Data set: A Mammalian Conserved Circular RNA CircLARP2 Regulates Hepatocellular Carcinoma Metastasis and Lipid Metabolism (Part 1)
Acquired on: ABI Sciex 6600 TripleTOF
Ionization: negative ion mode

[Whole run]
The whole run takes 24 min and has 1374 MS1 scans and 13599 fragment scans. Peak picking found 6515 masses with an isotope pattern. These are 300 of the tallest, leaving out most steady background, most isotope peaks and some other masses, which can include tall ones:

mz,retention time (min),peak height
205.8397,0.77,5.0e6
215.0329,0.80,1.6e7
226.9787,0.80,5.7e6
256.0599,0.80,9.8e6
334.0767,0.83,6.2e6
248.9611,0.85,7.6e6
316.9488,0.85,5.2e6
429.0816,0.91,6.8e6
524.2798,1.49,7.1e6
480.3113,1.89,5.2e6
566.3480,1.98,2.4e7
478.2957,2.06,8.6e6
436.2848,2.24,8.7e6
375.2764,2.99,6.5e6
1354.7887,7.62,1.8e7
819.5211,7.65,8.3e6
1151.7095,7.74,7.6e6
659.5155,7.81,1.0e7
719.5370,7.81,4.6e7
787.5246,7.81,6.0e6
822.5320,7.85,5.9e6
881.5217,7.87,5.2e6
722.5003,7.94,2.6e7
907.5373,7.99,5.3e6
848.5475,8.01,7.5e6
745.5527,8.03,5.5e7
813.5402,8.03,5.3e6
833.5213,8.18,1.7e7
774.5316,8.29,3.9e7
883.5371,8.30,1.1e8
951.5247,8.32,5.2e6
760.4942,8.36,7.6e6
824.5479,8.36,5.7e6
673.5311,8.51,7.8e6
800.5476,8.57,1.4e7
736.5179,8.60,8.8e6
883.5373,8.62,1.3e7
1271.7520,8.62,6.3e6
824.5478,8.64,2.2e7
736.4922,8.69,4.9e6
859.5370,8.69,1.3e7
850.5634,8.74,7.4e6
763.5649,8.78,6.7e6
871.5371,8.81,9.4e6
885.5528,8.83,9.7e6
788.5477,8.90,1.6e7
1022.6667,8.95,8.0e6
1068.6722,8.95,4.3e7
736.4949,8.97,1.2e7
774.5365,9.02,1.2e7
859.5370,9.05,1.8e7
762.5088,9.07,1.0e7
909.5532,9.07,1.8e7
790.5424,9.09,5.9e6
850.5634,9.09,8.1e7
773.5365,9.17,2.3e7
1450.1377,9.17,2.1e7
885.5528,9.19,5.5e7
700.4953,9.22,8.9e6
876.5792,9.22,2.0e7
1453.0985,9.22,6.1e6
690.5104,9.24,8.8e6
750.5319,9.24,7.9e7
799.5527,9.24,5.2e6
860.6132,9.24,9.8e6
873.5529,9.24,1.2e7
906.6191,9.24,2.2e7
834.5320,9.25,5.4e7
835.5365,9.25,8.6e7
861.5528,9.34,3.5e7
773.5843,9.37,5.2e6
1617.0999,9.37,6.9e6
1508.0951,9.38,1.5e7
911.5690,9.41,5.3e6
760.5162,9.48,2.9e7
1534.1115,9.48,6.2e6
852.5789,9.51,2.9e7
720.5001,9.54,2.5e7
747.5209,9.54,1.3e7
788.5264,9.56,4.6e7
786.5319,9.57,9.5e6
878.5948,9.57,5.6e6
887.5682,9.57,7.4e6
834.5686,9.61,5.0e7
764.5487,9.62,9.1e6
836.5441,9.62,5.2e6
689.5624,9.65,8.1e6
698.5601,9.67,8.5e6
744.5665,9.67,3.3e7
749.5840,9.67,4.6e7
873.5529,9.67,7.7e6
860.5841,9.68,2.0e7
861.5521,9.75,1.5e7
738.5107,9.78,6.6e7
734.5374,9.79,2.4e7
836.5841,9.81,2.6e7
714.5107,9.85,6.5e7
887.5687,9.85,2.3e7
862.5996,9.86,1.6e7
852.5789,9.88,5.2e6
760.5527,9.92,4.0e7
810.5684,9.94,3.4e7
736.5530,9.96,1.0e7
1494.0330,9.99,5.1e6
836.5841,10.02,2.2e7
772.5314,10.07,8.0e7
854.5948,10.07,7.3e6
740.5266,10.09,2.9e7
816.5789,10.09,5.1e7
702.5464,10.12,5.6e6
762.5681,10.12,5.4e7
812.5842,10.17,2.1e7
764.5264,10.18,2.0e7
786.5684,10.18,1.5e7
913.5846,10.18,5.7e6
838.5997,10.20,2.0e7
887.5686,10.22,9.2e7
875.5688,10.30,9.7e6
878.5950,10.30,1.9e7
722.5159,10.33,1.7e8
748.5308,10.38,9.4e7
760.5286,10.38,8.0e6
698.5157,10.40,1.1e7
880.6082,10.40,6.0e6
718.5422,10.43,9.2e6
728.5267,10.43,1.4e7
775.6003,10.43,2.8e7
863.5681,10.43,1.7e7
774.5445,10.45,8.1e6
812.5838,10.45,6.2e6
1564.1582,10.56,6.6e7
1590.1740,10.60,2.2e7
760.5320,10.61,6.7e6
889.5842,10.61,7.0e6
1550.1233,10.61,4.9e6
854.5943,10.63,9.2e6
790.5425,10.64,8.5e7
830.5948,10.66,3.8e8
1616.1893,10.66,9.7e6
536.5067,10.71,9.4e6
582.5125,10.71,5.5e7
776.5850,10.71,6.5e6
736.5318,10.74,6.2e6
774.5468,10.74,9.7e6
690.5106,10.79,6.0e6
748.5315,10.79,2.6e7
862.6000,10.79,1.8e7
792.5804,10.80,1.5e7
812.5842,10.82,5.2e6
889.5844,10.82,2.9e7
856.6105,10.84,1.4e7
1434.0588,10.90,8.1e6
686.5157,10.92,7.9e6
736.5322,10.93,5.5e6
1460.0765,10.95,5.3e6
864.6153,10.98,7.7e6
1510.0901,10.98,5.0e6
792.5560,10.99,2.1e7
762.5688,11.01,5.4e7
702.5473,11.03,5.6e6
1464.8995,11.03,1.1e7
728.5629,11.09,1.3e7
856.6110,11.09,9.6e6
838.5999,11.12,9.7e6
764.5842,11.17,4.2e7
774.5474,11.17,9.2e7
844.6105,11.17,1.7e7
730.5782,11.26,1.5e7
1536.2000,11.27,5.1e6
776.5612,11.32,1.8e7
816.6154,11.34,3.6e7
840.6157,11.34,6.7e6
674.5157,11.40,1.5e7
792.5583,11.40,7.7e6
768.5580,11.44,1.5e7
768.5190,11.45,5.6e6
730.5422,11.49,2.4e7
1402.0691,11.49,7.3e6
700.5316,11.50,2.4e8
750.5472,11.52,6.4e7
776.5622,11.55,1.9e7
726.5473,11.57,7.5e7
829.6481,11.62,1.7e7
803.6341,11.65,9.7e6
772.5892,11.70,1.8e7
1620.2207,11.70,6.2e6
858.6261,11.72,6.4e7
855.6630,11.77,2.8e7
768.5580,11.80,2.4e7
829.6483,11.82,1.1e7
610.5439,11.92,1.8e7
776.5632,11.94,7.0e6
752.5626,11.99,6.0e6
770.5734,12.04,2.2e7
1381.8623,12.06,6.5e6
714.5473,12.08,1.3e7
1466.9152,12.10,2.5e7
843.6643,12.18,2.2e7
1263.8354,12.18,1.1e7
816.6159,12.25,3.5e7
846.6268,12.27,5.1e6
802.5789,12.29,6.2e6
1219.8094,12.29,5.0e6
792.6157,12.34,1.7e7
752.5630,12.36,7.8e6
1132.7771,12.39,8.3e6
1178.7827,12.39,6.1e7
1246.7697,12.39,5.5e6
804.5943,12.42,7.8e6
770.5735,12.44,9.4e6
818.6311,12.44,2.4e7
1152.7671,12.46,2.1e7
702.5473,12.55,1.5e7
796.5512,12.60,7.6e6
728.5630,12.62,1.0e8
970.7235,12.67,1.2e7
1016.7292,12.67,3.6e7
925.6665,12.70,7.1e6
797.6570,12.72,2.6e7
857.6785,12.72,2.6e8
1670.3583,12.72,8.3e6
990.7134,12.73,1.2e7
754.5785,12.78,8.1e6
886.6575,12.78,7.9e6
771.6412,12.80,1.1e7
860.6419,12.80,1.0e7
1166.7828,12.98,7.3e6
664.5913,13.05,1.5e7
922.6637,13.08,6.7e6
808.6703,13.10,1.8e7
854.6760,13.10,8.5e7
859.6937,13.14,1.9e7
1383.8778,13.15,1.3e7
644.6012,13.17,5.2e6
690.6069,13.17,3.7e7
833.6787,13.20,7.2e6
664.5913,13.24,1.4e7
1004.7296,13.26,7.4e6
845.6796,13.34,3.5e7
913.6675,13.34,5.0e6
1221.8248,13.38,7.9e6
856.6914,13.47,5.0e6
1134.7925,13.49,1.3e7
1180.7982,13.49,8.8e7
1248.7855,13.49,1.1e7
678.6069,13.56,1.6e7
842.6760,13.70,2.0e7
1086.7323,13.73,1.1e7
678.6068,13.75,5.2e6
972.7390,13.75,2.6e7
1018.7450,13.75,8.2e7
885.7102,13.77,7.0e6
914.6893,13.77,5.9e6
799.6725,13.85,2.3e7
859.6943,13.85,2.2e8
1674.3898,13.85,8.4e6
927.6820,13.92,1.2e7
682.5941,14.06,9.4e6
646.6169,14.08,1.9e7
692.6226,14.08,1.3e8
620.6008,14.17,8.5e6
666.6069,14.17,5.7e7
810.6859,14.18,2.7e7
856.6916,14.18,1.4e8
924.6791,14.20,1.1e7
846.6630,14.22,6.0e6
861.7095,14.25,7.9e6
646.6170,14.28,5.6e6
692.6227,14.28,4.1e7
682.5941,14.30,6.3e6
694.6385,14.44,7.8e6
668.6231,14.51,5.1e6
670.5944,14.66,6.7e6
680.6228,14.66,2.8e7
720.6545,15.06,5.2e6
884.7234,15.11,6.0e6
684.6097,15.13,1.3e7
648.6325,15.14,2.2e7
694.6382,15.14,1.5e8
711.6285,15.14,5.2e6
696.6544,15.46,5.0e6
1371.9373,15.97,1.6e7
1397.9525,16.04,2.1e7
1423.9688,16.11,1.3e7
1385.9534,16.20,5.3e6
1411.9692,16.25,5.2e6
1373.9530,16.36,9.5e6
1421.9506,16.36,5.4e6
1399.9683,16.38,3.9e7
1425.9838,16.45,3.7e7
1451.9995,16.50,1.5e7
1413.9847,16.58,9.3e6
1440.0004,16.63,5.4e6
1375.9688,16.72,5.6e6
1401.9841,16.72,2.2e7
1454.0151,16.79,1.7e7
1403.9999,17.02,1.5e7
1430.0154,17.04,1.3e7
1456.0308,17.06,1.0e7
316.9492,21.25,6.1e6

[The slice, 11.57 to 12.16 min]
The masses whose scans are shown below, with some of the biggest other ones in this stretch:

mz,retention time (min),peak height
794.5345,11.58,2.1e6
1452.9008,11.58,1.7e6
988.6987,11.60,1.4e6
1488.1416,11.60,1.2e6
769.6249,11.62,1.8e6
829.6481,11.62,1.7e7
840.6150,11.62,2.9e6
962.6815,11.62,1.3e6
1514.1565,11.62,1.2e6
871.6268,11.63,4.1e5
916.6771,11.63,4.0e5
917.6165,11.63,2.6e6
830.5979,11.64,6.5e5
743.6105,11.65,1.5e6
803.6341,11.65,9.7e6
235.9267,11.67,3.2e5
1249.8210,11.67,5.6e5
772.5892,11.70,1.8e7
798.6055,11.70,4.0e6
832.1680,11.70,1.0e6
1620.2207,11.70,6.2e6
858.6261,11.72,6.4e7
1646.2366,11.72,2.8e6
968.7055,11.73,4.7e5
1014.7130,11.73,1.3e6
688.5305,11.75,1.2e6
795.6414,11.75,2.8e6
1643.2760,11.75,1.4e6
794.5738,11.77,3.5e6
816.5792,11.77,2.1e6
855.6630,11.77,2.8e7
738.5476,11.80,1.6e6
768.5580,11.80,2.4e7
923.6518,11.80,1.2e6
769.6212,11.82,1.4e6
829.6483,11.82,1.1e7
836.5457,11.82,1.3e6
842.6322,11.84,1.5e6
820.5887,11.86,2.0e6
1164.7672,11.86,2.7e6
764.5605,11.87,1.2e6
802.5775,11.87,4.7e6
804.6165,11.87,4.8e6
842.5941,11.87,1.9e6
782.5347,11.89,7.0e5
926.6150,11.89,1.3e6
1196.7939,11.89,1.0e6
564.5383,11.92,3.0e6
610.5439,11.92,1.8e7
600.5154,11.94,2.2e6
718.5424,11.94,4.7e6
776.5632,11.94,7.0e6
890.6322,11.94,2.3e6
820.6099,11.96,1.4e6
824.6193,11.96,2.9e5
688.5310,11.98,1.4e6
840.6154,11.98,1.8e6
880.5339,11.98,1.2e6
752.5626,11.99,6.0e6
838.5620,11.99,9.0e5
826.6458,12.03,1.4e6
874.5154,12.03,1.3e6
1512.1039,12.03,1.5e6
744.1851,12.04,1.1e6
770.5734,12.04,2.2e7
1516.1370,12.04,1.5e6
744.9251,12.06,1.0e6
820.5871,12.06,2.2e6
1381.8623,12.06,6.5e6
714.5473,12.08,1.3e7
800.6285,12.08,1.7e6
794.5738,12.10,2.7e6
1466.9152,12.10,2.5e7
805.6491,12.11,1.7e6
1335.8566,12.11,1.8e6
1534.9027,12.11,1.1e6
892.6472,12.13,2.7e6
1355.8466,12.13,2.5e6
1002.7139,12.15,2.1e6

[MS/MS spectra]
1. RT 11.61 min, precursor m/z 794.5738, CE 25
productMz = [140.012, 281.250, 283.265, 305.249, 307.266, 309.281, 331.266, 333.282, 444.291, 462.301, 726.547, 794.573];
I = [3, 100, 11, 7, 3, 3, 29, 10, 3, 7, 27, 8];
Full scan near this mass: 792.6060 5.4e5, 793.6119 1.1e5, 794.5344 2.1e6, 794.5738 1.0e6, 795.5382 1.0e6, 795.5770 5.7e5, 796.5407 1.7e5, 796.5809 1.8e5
C45H81NO8P-; most likely C45H82NO8P as [M-H]-. No structure assigned. Class: Glycerophospholipids.
Peaks: 281.250 = C18H33O2-; 283.265 = C18H35O2-; 305.249 = C20H33O2-; 331.266 = C22H35O2-; 333.282 = C22H37O2-; 462.301 = C23H45NO6P-; 726.547 = C41H77NO7P- (C4H4O lost); 794.573 = precursor

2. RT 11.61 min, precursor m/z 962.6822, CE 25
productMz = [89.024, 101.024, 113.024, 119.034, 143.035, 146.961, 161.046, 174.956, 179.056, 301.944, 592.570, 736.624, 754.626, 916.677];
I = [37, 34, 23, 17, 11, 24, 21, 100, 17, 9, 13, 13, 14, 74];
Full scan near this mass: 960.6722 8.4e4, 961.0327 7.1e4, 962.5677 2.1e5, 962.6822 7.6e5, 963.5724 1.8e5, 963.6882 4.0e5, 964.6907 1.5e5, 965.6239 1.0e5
Composition C51H96NO15-; not identified further.

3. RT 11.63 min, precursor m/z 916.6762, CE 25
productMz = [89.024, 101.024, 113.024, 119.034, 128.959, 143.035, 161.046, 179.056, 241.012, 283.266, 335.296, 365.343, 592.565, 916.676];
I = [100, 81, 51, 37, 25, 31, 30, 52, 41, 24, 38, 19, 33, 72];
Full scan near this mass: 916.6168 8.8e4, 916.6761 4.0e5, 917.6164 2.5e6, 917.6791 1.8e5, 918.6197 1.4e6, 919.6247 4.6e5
Comes out with scan 2, which has this ion among its fragments, so it may be a piece formed before the scan. Without that clue: Composition C50H94NO13-; not identified further.

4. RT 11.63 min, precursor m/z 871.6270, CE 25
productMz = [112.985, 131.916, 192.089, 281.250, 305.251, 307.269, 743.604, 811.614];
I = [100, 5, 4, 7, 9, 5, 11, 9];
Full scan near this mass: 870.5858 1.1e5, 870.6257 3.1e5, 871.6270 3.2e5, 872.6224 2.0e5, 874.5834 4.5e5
Tentative composition C48H89NO10P-. The selected precursor is its M+1 isotope peak.

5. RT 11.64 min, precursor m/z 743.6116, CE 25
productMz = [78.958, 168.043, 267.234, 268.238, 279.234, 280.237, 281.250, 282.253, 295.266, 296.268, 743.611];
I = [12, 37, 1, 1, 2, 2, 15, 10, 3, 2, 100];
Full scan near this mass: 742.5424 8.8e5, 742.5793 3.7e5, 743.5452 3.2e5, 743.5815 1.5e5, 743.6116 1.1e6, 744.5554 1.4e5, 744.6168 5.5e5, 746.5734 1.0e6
C42H84N2O6P-; most likely C42H85N2O6P as [M-H]-. No structure assigned.
Peaks: 168.043 = C4H11NO4P-; 279.234 = C18H31O2-; 281.250 = C18H33O2-; 295.266 = C19H35O2-; 743.611 = precursor

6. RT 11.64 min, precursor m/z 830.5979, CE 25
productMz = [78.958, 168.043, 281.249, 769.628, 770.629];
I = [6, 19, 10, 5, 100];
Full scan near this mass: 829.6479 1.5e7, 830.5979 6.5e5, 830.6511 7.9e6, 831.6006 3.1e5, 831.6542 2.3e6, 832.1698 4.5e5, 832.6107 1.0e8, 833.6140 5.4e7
Tentative composition C45H85NO10P-. A better scan would help confirm this. Much of the strong signal is not assigned to this ion. The spectrum may be mixed.

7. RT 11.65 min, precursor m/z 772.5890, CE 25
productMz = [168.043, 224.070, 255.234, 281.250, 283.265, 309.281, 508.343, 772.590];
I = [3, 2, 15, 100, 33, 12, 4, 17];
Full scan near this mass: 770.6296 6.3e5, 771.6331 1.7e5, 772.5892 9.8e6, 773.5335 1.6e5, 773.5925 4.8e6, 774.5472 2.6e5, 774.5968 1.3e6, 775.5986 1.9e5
C43H83NO8P-; most likely C43H84NO8P as [M-H]-. No structure assigned.
Candidates for C43H84NO8P [M-H]-, with the chance of each: PE-NMe2(18:1(11Z)/18:0), CCCCCCC=CCCCCCCCCCC(=O)OCC(COP(=O)(O)OCCN(C)C)OC(=O)CCCCCCCCCCCCCCCCC 0.07; CCCCCCCCC=CCCCCCCCC(=O)OC(COC(=O)CCCCCCCCCCCCCCCCC)COP(=O)([O-])OC[N+](C)(C)C 0.04; none of these 0.89
Peaks: 255.234 = C16H31O2-; 281.250 = C18H33O2-; 283.265 = C18H35O2-; 309.281 = C20H37O2-; 772.590 = precursor

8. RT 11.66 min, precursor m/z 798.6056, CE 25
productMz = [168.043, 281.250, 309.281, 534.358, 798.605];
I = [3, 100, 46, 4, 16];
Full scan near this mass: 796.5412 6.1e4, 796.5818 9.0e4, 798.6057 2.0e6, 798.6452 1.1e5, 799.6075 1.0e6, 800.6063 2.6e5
C45H85NO8P-; most likely C45H86NO8P as [M-H]-. No structure assigned.
Candidates for C45H86NO8P [M-H]-, with the chance of each: CCCCCCC=CCCCCCCCCCCCC(=O)OC(COC(=O)CCCCCCCCCC=CCCCCCC)COP(=O)(O)OCCN(C)C 0.07; Pe-nme2(20:1(11Z)/18:1(11Z)), CCCCCCC=CCCCCCCCCCC(=O)OC(COC(=O)CCCCCCCCCC=CCCCCCCCC)COP(=O)(O)OCCN(C)C 0.05; none of these 0.88
Peaks: 281.250 = C18H33O2-; 309.281 = C20H37O2-; 798.605 = precursor

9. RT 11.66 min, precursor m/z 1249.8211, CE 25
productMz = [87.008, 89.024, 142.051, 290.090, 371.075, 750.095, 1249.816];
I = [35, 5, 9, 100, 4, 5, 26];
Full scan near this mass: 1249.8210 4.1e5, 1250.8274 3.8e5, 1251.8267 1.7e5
C64H117N2O21-; most likely C64H118N2O21 as [M-H]-. No structure assigned. Class: Sphingolipids.
Candidates for C64H118N2O21 [M-H]-, with the chance of each: GM3 d18:1/23:0, CCCCCCCCCCCCCC=CC(O)C(COC1OC(CO)C(OC2OC(CO)C(O)C(OC3(C(=O)O)CC(O)C(NC(C)=O)C(C(O)C(O)CO)O3)C2O)C(O)C1O)NC(=O)CCCCCCCCCCCCCCCCCCCCCC 0.39; GM3 d20:1/21:0, CCCCCCCCCCCCCCCC=CC(O)C(COC1OC(CO)C(OC2OC(CO)C(O)C(OC3(C(=O)O)CC(O)C(NC(C)=O)C(C(O)C(O)CO)O3)C2O)C(O)C1O)NC(=O)CCCCCCCCCCCCCCCCCCCC 0.19; none of these 0.42
Peaks: 87.008 = C3H3O3-; 89.024 = C3H5O3-; 142.051 = C6H8NO3-; 290.090 = C11H16NO8-; 1249.816 = precursor

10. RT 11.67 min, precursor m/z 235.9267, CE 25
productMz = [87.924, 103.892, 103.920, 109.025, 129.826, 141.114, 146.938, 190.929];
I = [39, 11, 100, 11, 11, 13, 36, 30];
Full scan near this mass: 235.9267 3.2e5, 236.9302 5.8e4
Reads as inorganic or metal-containing ion.

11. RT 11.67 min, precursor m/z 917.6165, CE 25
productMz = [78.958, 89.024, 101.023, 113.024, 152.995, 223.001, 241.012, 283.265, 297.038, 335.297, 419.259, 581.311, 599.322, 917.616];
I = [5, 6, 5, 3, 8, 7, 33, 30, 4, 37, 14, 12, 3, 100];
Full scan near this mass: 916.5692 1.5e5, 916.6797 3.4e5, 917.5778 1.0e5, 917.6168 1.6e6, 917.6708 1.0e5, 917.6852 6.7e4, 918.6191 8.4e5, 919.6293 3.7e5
phosphatidylinositol; PI 18:0_22:2; C49H91O13P; [M-H]-.
Peaks: 152.995 = C3H6O5P-; 223.001 = C6H8O7P-; 241.012 = C6H10O8P-; 283.265 = C18H35O2-; 335.297 = C22H39O2-; 419.259 = C21H40O6P-; 581.311 = C27H50O11P-; 599.322 = C27H52O12P-; 917.616 = precursor

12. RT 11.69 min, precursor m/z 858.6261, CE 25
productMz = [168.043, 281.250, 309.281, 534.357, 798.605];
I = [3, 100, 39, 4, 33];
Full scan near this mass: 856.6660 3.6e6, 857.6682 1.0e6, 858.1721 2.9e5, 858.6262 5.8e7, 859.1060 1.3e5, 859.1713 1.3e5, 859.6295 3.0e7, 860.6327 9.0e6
[M+HCOO]- of PC 18:1_20:1, C46H88NO8P (rule-based lipid annotation).
Peaks: 281.250 = C18H33O2-; 309.281 = C20H37O2-; 534.357 = C27H53NO7P-; 798.605 = C45H85NO8P- (C2H4O2 lost)

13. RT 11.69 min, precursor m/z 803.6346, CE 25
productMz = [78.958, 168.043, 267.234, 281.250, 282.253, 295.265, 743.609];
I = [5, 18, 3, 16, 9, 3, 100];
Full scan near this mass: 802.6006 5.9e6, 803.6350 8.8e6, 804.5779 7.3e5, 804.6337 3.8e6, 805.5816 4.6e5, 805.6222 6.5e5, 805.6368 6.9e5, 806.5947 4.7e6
Tentatively the lipid SM 38:1;O2 (C43H87N2O6P, [M+HCOO]-).
Peaks: 168.043 = C4H11NO4P-; 281.250 = C18H33O2-; 743.609 = C42H84N2O6P- (C2H4O2 lost)

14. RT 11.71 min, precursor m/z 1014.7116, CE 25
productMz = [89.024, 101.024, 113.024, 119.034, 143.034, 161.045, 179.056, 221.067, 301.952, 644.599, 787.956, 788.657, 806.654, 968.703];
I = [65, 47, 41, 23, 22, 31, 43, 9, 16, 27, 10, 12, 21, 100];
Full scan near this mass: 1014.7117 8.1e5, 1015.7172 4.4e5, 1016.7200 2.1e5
Tentative composition C55H100NO15-.

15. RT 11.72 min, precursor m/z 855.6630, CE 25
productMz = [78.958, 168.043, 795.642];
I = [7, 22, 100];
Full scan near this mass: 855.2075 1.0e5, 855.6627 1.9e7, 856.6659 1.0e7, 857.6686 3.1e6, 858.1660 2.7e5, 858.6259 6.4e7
C48H92N2O8P-; most likely C47H91N2O6P as [M+HCOO]-. No structure assigned. Class: Sphingolipids.
Peaks: 168.043 = C4H11NO4P-; 795.642 = C46H88N2O6P- (C2H4O2 lost)

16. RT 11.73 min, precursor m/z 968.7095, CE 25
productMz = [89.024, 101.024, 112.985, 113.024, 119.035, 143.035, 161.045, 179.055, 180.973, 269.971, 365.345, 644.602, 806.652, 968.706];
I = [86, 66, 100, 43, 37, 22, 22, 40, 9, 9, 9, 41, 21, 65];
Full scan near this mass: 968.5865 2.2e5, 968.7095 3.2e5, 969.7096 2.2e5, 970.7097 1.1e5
Tentative composition C54H98NO13-. Another ion of the same compound would help confirm this.

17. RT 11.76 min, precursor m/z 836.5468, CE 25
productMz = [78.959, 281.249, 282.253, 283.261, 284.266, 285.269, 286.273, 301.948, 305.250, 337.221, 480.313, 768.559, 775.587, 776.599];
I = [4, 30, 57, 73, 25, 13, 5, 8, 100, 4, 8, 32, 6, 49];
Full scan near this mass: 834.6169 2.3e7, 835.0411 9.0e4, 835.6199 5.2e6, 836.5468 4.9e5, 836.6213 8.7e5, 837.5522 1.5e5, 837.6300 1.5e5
Composition C44H80NNaO10P-; not identified further. Another ion of the same compound would help confirm this. The spectrum may be mixed.

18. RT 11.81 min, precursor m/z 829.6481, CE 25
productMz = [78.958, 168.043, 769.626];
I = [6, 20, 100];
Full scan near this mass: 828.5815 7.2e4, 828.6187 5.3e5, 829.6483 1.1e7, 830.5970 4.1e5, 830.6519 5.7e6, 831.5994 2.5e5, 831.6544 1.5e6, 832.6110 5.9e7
[M+HCOO]- of SM 40:2;O2, C45H89N2O6P.
Peaks: 168.043 = C4H11NO4P-; 769.626 = C44H86N2O6P- (C2H4O2 lost)

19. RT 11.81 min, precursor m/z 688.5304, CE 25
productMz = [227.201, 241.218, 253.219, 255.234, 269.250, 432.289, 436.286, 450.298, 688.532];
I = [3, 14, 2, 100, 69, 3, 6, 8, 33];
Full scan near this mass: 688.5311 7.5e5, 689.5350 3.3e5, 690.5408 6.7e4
C38H75NO7P-; most likely C38H76NO7P as [M-H]-. No structure assigned. Class: Glycerophospholipids.
Peaks: 241.218 = C15H29O2-; 255.234 = C16H31O2-; 269.250 = C17H33O2-; 436.286 = C21H43NO6P-; 688.532 = precursor

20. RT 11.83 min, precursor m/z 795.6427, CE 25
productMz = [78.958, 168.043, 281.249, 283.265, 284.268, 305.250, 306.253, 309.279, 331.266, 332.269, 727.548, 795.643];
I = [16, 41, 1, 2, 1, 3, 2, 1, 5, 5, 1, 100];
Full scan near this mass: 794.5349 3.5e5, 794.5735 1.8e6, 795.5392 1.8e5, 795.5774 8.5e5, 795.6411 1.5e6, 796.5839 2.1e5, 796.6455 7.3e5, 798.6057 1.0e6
Appears at about the same time as scan 15, whose fragments include this mass, so it may be a piece formed before the scan. From this scan alone: Likely the lipid SM 41:3;O2 (C46H89N2O6P, [M-H]-).
Peaks: 168.043 = C4H11NO4P-; 283.265 = C18H35O2-; 305.250 = C20H33O2-; 331.266 = C22H35O2-; 795.643 = precursor

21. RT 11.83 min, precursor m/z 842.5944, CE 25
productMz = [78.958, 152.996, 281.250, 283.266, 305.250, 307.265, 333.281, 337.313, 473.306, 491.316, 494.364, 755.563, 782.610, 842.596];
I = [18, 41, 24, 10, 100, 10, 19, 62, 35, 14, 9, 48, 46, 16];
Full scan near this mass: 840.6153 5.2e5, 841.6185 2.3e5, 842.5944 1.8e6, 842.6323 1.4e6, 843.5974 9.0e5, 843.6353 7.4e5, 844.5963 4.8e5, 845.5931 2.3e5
Fragments are those of a phosphatidylserine. Mass fits PS 18:1_22:1, C46H86NO10P, as [M-H]-. Double-bond positions are not determined.
Peaks: 152.996 = C3H6O5P-; 281.250 = C18H33O2-; 283.266 = C18H35O2-; 305.250 = C20H33O2-; 307.265 = C20H35O2-; 333.281 = C22H37O2-; 337.313 = C22H41O2-; 473.306 = C25H46O6P-; 491.316 = C25H48O7P-; 494.364 = C25H53NO6P-; 755.563 = C43H80O8P- (C3H5NO2 lost); 842.596 = precursor

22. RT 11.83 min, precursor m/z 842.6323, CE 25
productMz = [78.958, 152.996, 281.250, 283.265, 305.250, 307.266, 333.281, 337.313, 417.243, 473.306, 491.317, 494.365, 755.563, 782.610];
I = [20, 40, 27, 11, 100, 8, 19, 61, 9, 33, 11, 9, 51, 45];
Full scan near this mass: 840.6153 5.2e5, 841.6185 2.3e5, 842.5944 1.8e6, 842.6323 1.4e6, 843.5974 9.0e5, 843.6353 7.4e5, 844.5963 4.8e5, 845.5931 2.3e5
Tentatively the lipid PC O-38:3 (C46H88NO7P, [M+HCOO]-). The spectrum may be mixed.
Peaks: 152.996 = C3H6O5P-; 281.250 = C18H33O2-; 283.265 = C18H35O2-; 305.250 = C20H33O2-; 307.266 = C20H35O2-; 333.281 = C22H37O2-; 337.313 = C22H41O2-; 417.243 = C21H38O6P-; 473.306 = C25H46O6P-; 755.563 = C43H80O8P- (C4H9NO lost); 782.610 = C45H85NO7P- (C2H4O2 lost)

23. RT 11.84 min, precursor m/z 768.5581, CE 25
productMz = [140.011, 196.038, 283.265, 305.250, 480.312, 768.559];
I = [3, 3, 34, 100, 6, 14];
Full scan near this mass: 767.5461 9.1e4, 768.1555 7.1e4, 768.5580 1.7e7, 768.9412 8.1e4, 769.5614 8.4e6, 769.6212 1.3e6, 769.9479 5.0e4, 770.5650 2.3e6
[M-H]- of PE 18:0_20:3, C43H80NO8P (rule-based lipid annotation).
Peaks: 283.265 = C18H35O2-; 305.250 = C20H33O2-; 480.312 = C23H47NO7P-; 768.559 = precursor

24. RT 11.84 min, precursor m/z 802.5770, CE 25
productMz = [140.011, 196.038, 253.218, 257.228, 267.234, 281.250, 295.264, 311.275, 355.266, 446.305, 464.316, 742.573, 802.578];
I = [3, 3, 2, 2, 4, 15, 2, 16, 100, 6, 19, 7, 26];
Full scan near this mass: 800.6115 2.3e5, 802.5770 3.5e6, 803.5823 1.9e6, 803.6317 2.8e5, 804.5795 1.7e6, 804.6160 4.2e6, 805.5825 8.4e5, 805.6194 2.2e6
Tentatively the lipid PE O-42:7 (C47H82NO7P, [M-H]-).
Peaks: 281.250 = C18H33O2-; 311.275 = C23H35-; 355.266 = C24H35O2-; 446.305 = C23H45NO5P-; 464.316 = C23H47NO6P-; 802.578 = precursor

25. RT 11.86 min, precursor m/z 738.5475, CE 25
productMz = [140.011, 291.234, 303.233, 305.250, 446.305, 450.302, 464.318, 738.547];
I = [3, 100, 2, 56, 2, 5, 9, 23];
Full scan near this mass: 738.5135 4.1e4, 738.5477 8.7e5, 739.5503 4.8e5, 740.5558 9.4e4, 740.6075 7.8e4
C42H77NO7P-; most likely C42H78NO7P as [M-H]-. No structure assigned. Class: Glycerophospholipids.
Peaks: 291.234 = C19H31O2-; 305.250 = C20H33O2-; 738.547 = precursor

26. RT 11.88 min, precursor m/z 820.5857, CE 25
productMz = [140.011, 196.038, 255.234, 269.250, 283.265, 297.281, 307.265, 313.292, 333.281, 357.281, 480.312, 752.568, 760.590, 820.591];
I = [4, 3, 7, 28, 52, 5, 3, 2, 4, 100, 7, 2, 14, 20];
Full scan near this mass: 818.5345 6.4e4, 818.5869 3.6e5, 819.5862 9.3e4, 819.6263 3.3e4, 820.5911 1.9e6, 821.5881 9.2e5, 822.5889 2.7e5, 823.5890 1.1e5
C47H83NO8P-; most likely C47H84NO8P as [M-H]-. No structure assigned. Class: Glycerophospholipids.
Peaks: 140.011 = C2H7NO4P-; 255.234 = C16H31O2-; 269.250 = C17H33O2-; 283.265 = C18H35O2-; 297.281 = C19H37O2-; 357.281 = C24H37O2-; 480.312 = C23H47NO7P-; 820.591 = precursor

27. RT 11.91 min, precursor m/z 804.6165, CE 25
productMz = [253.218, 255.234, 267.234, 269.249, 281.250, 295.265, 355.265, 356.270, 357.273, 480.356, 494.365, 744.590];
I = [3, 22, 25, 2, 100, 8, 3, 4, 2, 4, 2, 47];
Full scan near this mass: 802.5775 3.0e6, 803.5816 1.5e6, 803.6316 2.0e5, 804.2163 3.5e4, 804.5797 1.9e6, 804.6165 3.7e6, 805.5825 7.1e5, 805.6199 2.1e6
C44H87NO9P-; most likely C43H86NO7P as [M+HCOO]-. No structure assigned. Class: Glycerophospholipids.
Peaks: 255.234 = C16H31O2-; 267.234 = C17H31O2-; 281.250 = C18H33O2-; 295.265 = C19H35O2-

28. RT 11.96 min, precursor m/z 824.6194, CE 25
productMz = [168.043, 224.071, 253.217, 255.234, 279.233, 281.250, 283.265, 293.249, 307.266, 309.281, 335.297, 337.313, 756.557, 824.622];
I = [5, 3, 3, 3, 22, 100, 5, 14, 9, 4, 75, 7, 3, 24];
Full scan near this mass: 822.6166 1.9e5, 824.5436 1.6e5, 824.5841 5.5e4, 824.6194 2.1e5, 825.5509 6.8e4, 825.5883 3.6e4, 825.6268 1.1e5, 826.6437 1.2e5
C47H87NO8P-; most likely C47H88NO8P as [M-H]-. No structure assigned. Class: Glycerophospholipids.
Candidates for C47H88NO8P [M-H]-, with the chance of each: CCCCCC=CCC=CCCCCCCCCCCCC(=O)OCC(COP(=O)(O)OCCN(C)C)OC(=O)CCCCCCCCCC=CCCCCCC 0.12; CCCCCC=CCC=CCCCCCCCCCCCC(=O)OC(COC(=O)CCCCCCCC=CCCCCCCCC)COP(=O)(O)OCCN(C)C 0.10; none of these 0.78
Peaks: 168.043 = C4H11NO4P-; 279.233 = C18H31O2-; 281.250 = C18H33O2-; 283.265 = C18H35O2-; 293.249 = C19H33O2-; 309.281 = C20H37O2-; 335.297 = C22H39O2-; 824.622 = precursor

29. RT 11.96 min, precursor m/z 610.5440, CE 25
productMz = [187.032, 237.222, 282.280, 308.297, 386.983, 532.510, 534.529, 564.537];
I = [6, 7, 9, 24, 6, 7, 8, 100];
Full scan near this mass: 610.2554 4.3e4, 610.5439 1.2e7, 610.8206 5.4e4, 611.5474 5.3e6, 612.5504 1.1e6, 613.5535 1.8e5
Composition C37H72NO5-; not identified further. Class: Sphingolipids.
Peaks: 237.222 = C16H29O-; 308.297 = C20H38NO-; 564.537 = C36H70NO3- (CH2O2 lost)

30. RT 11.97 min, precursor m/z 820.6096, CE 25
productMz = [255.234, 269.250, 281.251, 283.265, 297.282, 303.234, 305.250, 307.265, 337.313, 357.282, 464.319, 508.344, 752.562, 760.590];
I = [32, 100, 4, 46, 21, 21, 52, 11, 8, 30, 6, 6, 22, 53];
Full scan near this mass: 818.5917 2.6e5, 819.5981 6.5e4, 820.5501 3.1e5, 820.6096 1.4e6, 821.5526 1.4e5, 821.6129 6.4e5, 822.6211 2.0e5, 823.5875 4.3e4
[M+HCOO]- of PC 35:0, C43H86NO8P (rule-based lipid annotation). Sum composition; the individual chains are not resolved.
Peaks: 255.234 = C16H31O2-; 269.250 = C17H33O2-; 283.265 = C18H35O2-; 297.282 = C19H37O2-; 303.234 = C20H31O2-; 305.250 = C20H33O2-; 307.265 = C20H35O2-; 337.313 = C22H41O2-; 357.282 = C24H37O2-; 752.562 = C43H79NO7P-; 760.590 = C42H83NO8P- (C2H4O2 lost)

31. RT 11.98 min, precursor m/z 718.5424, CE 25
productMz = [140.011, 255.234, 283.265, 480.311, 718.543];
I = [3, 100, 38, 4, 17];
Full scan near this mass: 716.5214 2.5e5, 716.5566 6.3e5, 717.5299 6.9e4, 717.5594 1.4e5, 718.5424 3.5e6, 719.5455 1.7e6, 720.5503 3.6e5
Fragments are those of a phosphatidylethanolamine. Mass fits PE 16:0_18:0, C39H78NO8P, as [M-H]-.
Peaks: 255.234 = C16H31O2-; 283.265 = C18H35O2-; 480.311 = C23H47NO7P-; 718.543 = precursor

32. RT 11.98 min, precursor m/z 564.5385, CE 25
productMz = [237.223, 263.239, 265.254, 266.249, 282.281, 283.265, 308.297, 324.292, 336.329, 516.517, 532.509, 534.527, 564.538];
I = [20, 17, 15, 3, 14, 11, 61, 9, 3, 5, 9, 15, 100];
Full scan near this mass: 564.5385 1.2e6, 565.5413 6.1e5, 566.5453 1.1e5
Elutes with scan 29, and the two masses fit one molecule, C36H71NO3, as [M+HCOO]- there and [M-H]- here. [M-H]- of Cer 36:1;O2, C36H71NO3; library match, given at the level the spectrum supports. Sum composition; the individual chains are not resolved. Class: ceramide.
Peaks: 237.223 = C16H29O-; 263.239 = C18H31O-; 265.254 = C18H33O-; 282.281 = C18H36NO-; 283.265 = C18H35O2-; 308.297 = C20H38NO-; 324.292 = C20H38NO2-; 534.527 = C35H68NO2- (CH2O lost); 564.538 = precursor

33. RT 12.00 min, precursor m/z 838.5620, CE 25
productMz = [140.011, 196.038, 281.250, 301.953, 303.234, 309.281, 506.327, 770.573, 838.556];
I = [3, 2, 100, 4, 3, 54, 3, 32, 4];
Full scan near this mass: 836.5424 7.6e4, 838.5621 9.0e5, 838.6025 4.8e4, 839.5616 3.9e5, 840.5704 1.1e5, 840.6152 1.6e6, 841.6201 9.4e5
Tentative composition C44H82NNaO10P-. Another ion of the same compound would help confirm this.
Peaks: 281.250 = C18H33O2-; 309.281 = C20H37O2-; 770.573 = C43H81NO8P- (CHNaO2 lost); 838.556 = precursor

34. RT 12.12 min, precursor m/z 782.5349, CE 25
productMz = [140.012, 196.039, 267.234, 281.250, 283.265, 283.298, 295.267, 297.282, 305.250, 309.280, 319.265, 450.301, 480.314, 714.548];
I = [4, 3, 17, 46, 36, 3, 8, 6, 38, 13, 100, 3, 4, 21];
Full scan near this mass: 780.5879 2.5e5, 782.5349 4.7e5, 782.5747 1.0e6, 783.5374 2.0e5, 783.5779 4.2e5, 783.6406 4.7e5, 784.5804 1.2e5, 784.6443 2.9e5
Tentative composition C41H78NNaO9P-. The spectrum may be mixed.
Peaks: 267.234 = C17H31O2-; 281.250 = C18H33O2-; 283.265 = C18H35O2-; 305.250 = C20H33O2-; 309.280 = C20H37O2-; 319.265 = C21H35O2-; 714.548 = C40H77NO7P- (CHNaO2 lost)

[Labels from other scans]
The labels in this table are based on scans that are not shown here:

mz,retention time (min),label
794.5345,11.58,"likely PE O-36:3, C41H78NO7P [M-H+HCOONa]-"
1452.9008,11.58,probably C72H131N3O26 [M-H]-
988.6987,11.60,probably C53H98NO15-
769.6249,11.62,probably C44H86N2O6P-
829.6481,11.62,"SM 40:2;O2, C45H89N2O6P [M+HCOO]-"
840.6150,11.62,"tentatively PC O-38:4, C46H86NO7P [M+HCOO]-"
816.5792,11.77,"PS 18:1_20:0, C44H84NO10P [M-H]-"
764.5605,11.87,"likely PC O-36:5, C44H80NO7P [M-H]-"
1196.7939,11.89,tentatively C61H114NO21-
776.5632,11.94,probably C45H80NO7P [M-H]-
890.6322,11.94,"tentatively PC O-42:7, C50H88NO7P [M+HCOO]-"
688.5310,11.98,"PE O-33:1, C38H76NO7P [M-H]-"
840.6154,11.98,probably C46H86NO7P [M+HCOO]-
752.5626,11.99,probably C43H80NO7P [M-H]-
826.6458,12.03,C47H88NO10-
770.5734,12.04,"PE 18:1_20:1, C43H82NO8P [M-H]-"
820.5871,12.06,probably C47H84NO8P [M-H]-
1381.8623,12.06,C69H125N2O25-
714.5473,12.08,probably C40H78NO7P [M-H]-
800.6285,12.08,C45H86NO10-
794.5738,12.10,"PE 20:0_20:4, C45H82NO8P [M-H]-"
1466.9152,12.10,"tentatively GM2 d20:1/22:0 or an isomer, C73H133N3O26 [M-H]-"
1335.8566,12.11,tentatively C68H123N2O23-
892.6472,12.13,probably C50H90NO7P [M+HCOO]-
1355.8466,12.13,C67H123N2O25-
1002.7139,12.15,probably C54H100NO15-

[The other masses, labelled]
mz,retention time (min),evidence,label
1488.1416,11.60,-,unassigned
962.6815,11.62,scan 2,probably C51H96NO15-
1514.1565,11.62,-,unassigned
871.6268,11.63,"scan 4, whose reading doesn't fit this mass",unassigned
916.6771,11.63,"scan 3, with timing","C50H94NO13-, probably an in-source fragment of the molecule that gives 962.6815 (C51H96NO15-)"
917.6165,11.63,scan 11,"PI 18:0_22:2, C49H91O13P [M-H]-"
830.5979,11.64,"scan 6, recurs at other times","tentatively C45H85NO10P- (the spectrum may be mixed) (perhaps background, or a peak's tail)"
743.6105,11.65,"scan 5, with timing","C42H84N2O6P-, probably an in-source fragment of the molecule that gives 803.6341 (tentatively SM 38:1;O2)"
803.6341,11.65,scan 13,"tentatively SM 38:1;O2, C43H87N2O6P [M+HCOO]-"
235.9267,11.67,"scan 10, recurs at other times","probably an inorganic or metal-containing ion (perhaps background, or a peak's tail)"
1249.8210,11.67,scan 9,probably C64H118N2O21 [M-H]-
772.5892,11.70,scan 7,probably C43H84NO8P [M-H]-
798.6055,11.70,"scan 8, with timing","C45H85NO8P-, probably an in-source fragment of the molecule that gives 858.6261 (PC 18:1_20:1)"
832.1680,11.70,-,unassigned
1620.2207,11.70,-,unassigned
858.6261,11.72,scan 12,"PC 18:1_20:1, C46H88NO8P [M+HCOO]-"
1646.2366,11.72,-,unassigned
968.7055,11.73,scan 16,tentatively C54H98NO13-
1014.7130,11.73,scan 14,tentatively C55H100NO15-
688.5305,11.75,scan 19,probably C38H76NO7P [M-H]-
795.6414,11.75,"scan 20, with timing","likely SM 41:3;O2, C46H89N2O6P [M-H]-, though it may just be an in-source fragment of the molecule that gives 855.6630 (C47H91N2O6P)"
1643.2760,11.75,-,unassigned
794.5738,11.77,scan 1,probably C45H82NO8P [M-H]-
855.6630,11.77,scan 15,probably C47H91N2O6P [M+HCOO]-
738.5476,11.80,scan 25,probably C42H78NO7P [M-H]-
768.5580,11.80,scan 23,"PE 18:0_20:3, C43H80NO8P [M-H]-"
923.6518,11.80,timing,probably [M+HCOO+HCOONa]- of the molecule that gives 855.6630 (C47H91N2O6P)
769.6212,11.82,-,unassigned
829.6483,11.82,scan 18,"SM 40:2;O2, C45H89N2O6P [M+HCOO]-"
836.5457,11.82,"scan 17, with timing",probably [M-H+HCOONa]- of the molecule that gives 768.5580 (PE 18:0_20:3)
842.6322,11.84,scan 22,"tentatively PC O-38:3, C46H88NO7P [M+HCOO]- (the spectrum may be mixed)"
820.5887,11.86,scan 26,probably C47H84NO8P [M-H]-
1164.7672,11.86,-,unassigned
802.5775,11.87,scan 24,"tentatively PE O-42:7, C47H82NO7P [M-H]-"
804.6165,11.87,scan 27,probably C43H86NO7P [M+HCOO]-
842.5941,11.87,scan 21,"PS 18:1_22:1, C46H86NO10P [M-H]-"
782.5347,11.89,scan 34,tentatively C41H78NNaO9P- (the spectrum may be mixed)
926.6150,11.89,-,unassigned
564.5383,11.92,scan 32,"putatively Cer 36:1;O2, C36H71NO3 [M-H]-"
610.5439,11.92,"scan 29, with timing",probably [M+HCOO]- of the molecule that gives 564.5383 (putatively Cer 36:1;O2)
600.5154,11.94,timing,probably [M+Cl]- of the molecule that gives 564.5383 (putatively Cer 36:1;O2)
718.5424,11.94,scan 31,"PE 16:0_18:0, C39H78NO8P [M-H]-"
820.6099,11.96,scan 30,"PC 35:0, C43H86NO8P [M+HCOO]-"
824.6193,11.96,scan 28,probably C47H88NO8P [M-H]-
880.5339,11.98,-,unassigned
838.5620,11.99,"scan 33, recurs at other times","tentatively C44H82NNaO10P- (perhaps background, or a peak's tail)"
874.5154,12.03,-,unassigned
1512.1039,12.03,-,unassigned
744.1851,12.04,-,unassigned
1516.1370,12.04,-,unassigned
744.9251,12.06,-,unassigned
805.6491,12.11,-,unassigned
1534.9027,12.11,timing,probably [M-H+HCOONa]- of the molecule that gives 1466.9152 (tentatively GM2 d20:1/22:0 or an isomer)

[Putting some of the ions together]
- At 11.65 min, 2 masses probably come from one molecule, tentatively SM 38:1;O2 (C43H87N2O6P): 803.6341 [M+HCOO]- and 743.6105 fragment.
- At 11.72 min, 2 masses probably come from one molecule, PC 18:1_20:1 (C46H88NO8P): 858.6261 [M+HCOO]- and 798.6055 fragment.
- At 11.77 min, 2 masses probably come from one molecule, C47H91N2O6P: 855.6630 [M+HCOO]- and 923.6518 [M+HCOO+HCOONa]-.
- At 11.80 min, 2 masses probably come from one molecule, PE 18:0_20:3 (C43H80NO8P): 768.5580 [M-H]- and 836.5457 [M-H+HCOONa]-.
- At 11.92 min, 3 masses probably come from one molecule, putatively Cer 36:1;O2 (C36H71NO3): 564.5383 [M-H]-, 610.5439 [M+HCOO]- and 600.5154 [M+Cl]-.
- At 12.10 min, 2 masses probably come from one molecule, tentatively GM2 d20:1/22:0 or an isomer (C73H133N3O26): 1466.9152 [M-H]- and 1534.9027 [M-H+HCOONa]-.